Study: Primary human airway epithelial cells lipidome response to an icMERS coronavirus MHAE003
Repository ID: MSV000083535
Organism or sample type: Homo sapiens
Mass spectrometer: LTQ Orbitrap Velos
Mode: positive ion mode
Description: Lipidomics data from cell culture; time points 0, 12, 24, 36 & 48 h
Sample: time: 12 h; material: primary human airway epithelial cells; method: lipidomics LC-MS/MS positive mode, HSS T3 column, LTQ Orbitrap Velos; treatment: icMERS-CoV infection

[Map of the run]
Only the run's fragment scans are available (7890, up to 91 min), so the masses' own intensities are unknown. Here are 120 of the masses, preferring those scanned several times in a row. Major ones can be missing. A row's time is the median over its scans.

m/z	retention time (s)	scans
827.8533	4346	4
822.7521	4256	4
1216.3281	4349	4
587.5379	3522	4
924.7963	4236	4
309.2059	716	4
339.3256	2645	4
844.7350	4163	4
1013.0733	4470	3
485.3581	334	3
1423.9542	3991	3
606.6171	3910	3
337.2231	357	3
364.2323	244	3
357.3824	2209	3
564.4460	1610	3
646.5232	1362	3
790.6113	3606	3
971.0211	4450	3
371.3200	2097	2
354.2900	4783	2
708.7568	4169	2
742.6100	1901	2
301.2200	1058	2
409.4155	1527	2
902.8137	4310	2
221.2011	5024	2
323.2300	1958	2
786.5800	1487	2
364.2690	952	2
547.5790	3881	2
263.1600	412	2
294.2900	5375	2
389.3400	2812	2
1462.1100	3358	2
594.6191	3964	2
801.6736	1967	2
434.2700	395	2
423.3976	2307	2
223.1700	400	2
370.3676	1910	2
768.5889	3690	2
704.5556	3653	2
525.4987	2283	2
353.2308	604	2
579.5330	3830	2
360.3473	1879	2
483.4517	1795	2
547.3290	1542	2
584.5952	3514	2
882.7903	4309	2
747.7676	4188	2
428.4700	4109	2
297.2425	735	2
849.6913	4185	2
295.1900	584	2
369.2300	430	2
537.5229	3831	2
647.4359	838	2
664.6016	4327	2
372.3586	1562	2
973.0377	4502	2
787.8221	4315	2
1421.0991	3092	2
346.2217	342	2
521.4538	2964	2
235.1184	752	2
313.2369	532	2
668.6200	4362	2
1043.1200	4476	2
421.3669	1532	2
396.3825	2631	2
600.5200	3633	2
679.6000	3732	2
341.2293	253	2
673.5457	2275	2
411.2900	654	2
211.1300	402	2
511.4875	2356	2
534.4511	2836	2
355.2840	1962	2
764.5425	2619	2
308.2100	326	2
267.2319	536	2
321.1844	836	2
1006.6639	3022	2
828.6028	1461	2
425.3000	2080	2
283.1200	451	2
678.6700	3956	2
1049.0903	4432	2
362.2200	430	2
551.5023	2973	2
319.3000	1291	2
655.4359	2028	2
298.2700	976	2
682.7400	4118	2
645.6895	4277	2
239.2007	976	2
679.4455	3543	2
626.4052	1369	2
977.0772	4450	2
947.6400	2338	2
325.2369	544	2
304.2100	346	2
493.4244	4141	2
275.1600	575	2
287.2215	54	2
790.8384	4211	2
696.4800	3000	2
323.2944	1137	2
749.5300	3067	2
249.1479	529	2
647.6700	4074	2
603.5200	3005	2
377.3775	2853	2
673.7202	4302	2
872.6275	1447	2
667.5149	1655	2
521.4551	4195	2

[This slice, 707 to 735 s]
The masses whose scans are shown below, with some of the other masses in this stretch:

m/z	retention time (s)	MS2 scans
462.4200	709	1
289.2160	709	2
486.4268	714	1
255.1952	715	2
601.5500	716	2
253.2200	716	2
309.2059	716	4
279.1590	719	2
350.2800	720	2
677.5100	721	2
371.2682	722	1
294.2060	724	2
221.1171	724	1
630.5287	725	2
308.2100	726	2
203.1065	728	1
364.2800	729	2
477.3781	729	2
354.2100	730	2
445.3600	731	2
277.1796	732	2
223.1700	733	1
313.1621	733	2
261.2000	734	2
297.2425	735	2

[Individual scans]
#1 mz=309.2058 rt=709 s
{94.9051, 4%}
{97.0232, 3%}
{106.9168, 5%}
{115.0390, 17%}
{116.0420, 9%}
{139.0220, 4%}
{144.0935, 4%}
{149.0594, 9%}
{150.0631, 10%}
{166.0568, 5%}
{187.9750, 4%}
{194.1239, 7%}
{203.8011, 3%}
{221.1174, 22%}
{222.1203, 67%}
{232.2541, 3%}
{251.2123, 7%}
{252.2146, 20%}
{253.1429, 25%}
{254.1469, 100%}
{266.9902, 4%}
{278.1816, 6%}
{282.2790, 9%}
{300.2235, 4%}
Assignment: Composition C18H29O4+; not identified further. A better scan would help confirm this. Some main peaks are unassigned, so the spectrum may be mixed.

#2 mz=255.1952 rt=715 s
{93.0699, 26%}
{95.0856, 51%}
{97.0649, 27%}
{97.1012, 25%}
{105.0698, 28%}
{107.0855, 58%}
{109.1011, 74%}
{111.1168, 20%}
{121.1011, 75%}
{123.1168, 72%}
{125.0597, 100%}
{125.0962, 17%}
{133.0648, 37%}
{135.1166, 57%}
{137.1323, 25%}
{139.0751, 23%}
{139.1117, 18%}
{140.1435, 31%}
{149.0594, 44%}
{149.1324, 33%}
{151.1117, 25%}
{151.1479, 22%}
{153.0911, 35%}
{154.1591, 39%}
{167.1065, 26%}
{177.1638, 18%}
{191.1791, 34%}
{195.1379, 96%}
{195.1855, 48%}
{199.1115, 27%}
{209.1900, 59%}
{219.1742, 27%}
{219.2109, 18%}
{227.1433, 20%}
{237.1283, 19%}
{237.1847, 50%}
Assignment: Ion C15H27O3+, likely [M+H]+ of C15H26O3; structure open. (p = 0.89).
Assigned peaks:
  93.0699 C7H9+
  95.0856 C7H11+
  97.0649 C6H9O+
  97.1012 C7H13+
  105.0698 C8H9+
  107.0855 C8H11+
  109.1011 C8H13+
  111.1168 C8H15+
  121.1011 C9H13+
  123.1168 C9H15+
  125.0597 C7H9O2+
  125.0962 C8H13O+
  133.0648 C9H9O+
  135.1166 C10H15+
  137.1323 C10H17+
  139.0751 C8H11O2+
  139.1117 C9H15O+
  149.1324 C11H17+
  151.1117 C10H15O+
  151.1479 C11H19+
  153.0911 C9H13O2+
  167.1065 C10H15O2+
  177.1638 C13H21+
  191.1791 C14H23+
  195.1379 C12H19O2+
  209.1900 C14H25O+
  219.1742 C15H23O+
  237.1847 C15H25O2+

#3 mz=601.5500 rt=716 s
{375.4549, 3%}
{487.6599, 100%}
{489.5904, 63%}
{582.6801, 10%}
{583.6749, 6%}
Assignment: Reads as inorganic or metal-containing ion. (p = 0.65)

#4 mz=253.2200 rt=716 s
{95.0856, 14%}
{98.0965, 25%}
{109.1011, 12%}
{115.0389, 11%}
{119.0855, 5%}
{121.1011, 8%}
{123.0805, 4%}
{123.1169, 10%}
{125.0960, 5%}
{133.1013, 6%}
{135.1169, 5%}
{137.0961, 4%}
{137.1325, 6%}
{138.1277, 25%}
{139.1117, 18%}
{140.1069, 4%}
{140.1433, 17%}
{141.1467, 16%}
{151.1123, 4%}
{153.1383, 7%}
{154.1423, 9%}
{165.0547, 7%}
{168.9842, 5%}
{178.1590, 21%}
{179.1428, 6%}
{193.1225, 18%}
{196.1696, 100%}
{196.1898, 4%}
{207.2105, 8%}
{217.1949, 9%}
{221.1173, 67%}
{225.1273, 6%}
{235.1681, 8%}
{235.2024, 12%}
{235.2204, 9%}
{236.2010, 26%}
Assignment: No formula scored well. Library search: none.

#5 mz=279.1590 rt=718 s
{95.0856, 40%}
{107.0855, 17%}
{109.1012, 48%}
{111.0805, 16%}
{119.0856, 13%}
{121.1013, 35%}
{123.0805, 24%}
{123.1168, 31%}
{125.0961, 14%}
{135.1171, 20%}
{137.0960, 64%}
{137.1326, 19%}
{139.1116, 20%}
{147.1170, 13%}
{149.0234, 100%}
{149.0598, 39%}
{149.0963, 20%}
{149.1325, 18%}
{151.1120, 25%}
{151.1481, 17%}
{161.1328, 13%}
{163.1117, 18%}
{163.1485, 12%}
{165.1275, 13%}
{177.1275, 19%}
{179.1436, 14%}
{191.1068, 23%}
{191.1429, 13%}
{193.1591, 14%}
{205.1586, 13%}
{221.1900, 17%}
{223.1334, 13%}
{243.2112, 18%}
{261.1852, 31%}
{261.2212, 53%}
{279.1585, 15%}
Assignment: Ion C16H23O4+, likely [M+H]+ of C16H22O4; structure open. (p = 1.00).
Possible structures for C16H22O4 [M+H]+ (probability):
  Dibutyl phthalate, CCCCOC(=O)c1ccccc1C(=O)OCCCC 17%
  Diisobutyl phthalate, CC(C)COC(=O)c1ccccc1C(=O)OCC(C)C 7%
  MEHP, CCCCC(CC)COC(=O)c1ccccc1C(=O)O 4%
  Octyl hydrogen phthalate, CCCCCCCCOC(=O)c1ccccc1C(=O)O 4%
  something else 68%
Assigned peaks:
  95.0856 C7H11+
  107.0855 C8H11+
  109.1012 C8H13+
  111.0805 C7H11O+
  119.0856 C9H11+
  121.1013 C9H13+
  123.0805 C8H11O+
  123.1168 C9H15+
  125.0961 C8H13O+
  135.1171 C10H15+
  137.0960 C9H13O+
  137.1326 C10H17+
  139.1116 C9H15O+
  147.1170 C11H15+
  149.0234 C8H5O3+
  149.0598 C9H9O2+
  149.0963 C10H13O+
  149.1325 C11H17+
  151.1120 C10H15O+
  151.1481 C11H19+
  161.1328 C12H17+
  163.1117 C11H15O+
  163.1485 C12H19+
  165.1275 C11H17O+
  177.1275 C12H17O+
  179.1436 C12H19O+
  191.1068 C12H15O2+
  191.1429 C13H19O+
  193.1591 C13H21O+
  205.1586 C14H21O+
  223.1334 C13H19O3+
  279.1585 C16H23O4+ (precursor)

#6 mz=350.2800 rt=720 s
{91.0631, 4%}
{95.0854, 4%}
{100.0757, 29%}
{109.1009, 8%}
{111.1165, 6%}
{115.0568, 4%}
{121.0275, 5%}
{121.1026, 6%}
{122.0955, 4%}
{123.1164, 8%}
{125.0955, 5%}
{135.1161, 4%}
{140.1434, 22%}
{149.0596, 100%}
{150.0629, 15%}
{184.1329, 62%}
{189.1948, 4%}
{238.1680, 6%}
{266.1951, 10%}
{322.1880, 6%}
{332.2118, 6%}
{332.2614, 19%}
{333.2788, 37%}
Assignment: Small ions: 140.1434 C9H18N+, 123.1164 C9H15+, 111.1165 C8H15+, 109.1009 C8H13+, 100.0757 C5H10NO+. No formula scored well. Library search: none.

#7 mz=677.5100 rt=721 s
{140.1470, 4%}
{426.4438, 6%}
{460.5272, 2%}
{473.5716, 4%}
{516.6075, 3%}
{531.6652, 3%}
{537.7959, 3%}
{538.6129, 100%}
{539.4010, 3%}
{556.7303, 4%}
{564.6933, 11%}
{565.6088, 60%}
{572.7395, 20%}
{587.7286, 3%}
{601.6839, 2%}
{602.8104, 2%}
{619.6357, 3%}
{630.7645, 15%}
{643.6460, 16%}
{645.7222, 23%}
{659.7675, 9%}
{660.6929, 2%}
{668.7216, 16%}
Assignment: Tentative composition C37H74O8P+. A better scan would help confirm this. Some main peaks are unassigned, so the spectrum may be mixed.

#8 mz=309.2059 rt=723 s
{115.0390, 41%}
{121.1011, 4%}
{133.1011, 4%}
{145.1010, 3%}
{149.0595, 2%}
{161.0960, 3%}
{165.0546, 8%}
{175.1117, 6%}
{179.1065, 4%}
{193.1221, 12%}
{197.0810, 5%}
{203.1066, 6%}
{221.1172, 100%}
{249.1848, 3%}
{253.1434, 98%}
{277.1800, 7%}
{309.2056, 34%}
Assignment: Composition C18H29O4+; not identified further. (p = 0.99).
Assigned peaks:
  115.0390 C5H7O3+
  133.1011 C10H13+
  165.0546 C9H9O3+
  175.1117 C12H15O+
  193.1221 C12H17O2+
  197.0810 C10H13O4+
  221.1172 C13H17O3+
  253.1434 C14H21O4+
  277.1800 C17H25O3+
  309.2056 C18H29O4+ (precursor)

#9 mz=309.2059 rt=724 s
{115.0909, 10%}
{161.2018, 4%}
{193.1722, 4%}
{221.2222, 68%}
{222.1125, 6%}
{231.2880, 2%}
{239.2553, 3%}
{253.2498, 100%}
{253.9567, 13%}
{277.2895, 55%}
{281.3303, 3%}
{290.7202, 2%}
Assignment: Composition C18H29O4+; not identified further. A better scan would help confirm this. Some main peaks are unassigned, so the spectrum may be mixed.

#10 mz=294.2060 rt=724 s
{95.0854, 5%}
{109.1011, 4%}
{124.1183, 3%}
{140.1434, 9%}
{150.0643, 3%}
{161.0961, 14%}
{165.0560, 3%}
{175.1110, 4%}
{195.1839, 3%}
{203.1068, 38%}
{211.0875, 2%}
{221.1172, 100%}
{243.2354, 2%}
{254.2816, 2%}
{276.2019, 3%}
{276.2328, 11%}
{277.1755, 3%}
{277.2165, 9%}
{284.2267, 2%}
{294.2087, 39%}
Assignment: Ion C17H28NO3+, likely [M+NH4]+ of C17H24O3; structure open. (p = 0.80). Class: Benzene and substituted derivatives.
Assigned peaks:
  95.0854 C7H11+
  109.1011 C8H13+
  161.0961 C11H13O+
  221.1172 C13H17O3+
  294.2087 C17H28NO3+ (precursor)

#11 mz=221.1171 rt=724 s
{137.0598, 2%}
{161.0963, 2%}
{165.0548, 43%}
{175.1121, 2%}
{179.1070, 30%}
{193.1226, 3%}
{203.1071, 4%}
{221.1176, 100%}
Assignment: Composition C13H17O3+; not identified further. (p = 1.00).
Assigned peaks:
  137.0598 C8H9O2+
  165.0548 C9H9O3+
  175.1121 C12H15O+
  179.1070 C11H15O2+
  193.1226 C12H17O2+
  203.1071 C13H15O2+
  221.1176 C13H17O3+ (precursor)

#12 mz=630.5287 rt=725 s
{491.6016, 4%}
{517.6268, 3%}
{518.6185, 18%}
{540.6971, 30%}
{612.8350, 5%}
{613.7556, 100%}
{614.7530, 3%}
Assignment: Reads as inorganic or metal-containing ion. (p = 0.80)

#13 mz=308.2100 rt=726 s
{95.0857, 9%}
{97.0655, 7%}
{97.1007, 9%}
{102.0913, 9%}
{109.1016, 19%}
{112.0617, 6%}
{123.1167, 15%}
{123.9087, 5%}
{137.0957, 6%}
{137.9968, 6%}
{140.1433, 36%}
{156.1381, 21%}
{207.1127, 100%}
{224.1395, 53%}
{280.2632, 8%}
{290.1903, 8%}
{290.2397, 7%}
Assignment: Small ions: 140.1433 C9H18N+, 123.1167 C9H15+, 109.1016 C8H13+, 97.1007 C7H13+, 97.0655 C6H9O+, 95.0857 C7H11+. No formula scored well. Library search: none.

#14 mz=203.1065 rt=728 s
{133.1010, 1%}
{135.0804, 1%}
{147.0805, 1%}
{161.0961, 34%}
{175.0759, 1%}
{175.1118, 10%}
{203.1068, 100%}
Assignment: Composition C13H15O2+; not identified further. (p = 1.00).
Assigned peaks:
  161.0961 C11H13O+
  175.1118 C12H15O+
  203.1068 C13H15O2+ (precursor)

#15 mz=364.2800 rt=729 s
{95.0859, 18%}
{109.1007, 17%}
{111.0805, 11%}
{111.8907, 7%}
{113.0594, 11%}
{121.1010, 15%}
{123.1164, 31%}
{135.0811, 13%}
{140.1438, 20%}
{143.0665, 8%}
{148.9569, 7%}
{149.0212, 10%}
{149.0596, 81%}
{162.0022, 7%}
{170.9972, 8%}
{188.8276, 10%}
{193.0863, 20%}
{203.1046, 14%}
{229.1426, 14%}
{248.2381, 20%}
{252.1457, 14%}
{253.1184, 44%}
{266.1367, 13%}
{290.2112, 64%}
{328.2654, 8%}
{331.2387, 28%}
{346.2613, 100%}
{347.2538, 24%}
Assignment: Precursor loses NH3 to 347.2538. Small ions: 140.1438 C9H18N+, 135.0811 C9H11O+, 123.1164 C9H15+, 121.1010 C9H13+, 111.0805 C7H11O+, 109.1007 C8H13+, 95.0859 C7H11+. No formula scored well. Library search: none.

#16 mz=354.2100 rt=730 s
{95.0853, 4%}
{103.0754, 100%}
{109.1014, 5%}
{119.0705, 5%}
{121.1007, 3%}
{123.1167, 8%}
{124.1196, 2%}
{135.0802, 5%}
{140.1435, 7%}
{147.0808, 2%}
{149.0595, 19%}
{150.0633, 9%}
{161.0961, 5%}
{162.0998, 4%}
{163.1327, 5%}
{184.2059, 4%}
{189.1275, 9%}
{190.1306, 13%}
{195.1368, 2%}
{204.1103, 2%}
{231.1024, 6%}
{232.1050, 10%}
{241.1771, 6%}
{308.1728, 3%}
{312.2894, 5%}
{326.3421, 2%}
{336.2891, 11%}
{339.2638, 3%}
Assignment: Small ions: 163.1327 C8H19O3+, 140.1435 C9H18N+, 123.1167 C9H15+, 103.0754 C5H11O2+. Candidate ion formulas, none certain: C19H32NO3S+ 0.09. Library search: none.

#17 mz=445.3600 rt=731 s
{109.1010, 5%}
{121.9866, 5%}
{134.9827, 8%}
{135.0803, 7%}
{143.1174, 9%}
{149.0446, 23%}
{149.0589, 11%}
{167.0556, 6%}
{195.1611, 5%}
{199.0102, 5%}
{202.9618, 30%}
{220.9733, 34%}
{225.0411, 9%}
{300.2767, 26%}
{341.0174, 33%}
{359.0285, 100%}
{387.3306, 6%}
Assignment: Reads as siloxane background ion. (p = 0.95)

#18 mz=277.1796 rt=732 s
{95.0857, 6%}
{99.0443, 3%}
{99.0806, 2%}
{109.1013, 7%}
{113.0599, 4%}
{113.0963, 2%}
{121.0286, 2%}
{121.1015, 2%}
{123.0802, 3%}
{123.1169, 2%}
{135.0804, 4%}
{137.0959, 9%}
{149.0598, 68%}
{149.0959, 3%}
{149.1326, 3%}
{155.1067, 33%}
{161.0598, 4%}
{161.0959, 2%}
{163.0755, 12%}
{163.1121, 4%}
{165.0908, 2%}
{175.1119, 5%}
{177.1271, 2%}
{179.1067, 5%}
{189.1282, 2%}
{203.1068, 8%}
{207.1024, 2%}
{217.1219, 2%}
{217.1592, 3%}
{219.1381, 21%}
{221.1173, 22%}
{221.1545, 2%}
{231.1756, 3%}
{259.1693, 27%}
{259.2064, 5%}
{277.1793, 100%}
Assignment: Composition C17H25O3+; not identified further. (p = 0.97).
Assigned peaks:
  95.0857 C7H11+
  99.0443 C5H7O2+
  109.1013 C8H13+
  113.0599 C6H9O2+
  123.0802 C8H11O+
  135.0804 C9H11O+
  137.0959 C9H13O+
  149.0598 C9H9O2+
  149.0959 C10H13O+
  155.1067 C9H15O2+
  161.0598 C10H9O2+
  163.0755 C10H11O2+
  163.1121 C11H15O+
  175.1119 C12H15O+
  179.1067 C11H15O2+
  203.1068 C13H15O2+
  217.1592 C15H21O+
  219.1381 C14H19O2+
  221.1173 C13H17O3+
  259.1693 C17H23O2+
  277.1793 C17H25O3+ (precursor)

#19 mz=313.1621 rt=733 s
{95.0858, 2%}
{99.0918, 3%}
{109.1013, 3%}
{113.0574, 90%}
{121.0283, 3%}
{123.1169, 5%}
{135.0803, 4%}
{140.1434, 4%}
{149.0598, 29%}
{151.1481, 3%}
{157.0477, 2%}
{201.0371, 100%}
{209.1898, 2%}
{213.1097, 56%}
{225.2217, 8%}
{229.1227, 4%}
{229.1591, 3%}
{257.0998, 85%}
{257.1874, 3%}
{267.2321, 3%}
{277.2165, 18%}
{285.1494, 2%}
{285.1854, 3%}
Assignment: Ion C14H26NaO6+, likely [M+Na]+ of C14H26O6; structure open. (p = 0.73).
Possible structures for C14H26O6 [M+Na]+ (probability):
  CC(C)(C)OC(=O)OCCCCOC(=O)OC(C)(C)C (in silico) 14%
  something else 86%
Assigned peaks:
  113.0574 C4H10NaO2+
  123.1169 C9H15+
  135.0803 C9H11O+
  149.0598 C9H9O2+
  201.0371 C6H10NaO6+
  213.1097 C9H18NaO4+
  257.0998 C10H18NaO6+

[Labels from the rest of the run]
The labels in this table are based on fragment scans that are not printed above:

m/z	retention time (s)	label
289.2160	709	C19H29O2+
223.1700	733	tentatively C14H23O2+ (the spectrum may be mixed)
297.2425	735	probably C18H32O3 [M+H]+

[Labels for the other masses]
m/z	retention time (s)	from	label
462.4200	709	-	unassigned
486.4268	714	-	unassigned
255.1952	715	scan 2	probably C15H26O3 [M+H]+
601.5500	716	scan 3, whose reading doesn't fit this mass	unassigned
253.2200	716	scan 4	unassigned
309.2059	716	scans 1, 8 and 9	probably C18H29O4+ (the spectrum may be mixed)
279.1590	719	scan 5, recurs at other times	probably C16H22O4 [M+H]+ (perhaps background, or a peak's tail)
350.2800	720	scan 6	unassigned
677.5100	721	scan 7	tentatively C37H74O8P+ (the spectrum may be mixed)
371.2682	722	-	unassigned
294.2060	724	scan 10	probably C17H24O3 [M+NH4]+
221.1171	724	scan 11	C13H17O3+
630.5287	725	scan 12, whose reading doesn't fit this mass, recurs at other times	unassigned (perhaps background, or a peak's tail)
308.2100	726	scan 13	unassigned
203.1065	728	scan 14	C13H15O2+
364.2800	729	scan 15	unassigned
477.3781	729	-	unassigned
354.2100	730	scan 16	unassigned
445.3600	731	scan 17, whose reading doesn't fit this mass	unassigned
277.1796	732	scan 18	C17H25O3+
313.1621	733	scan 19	probably C14H26O6 [M+Na]+
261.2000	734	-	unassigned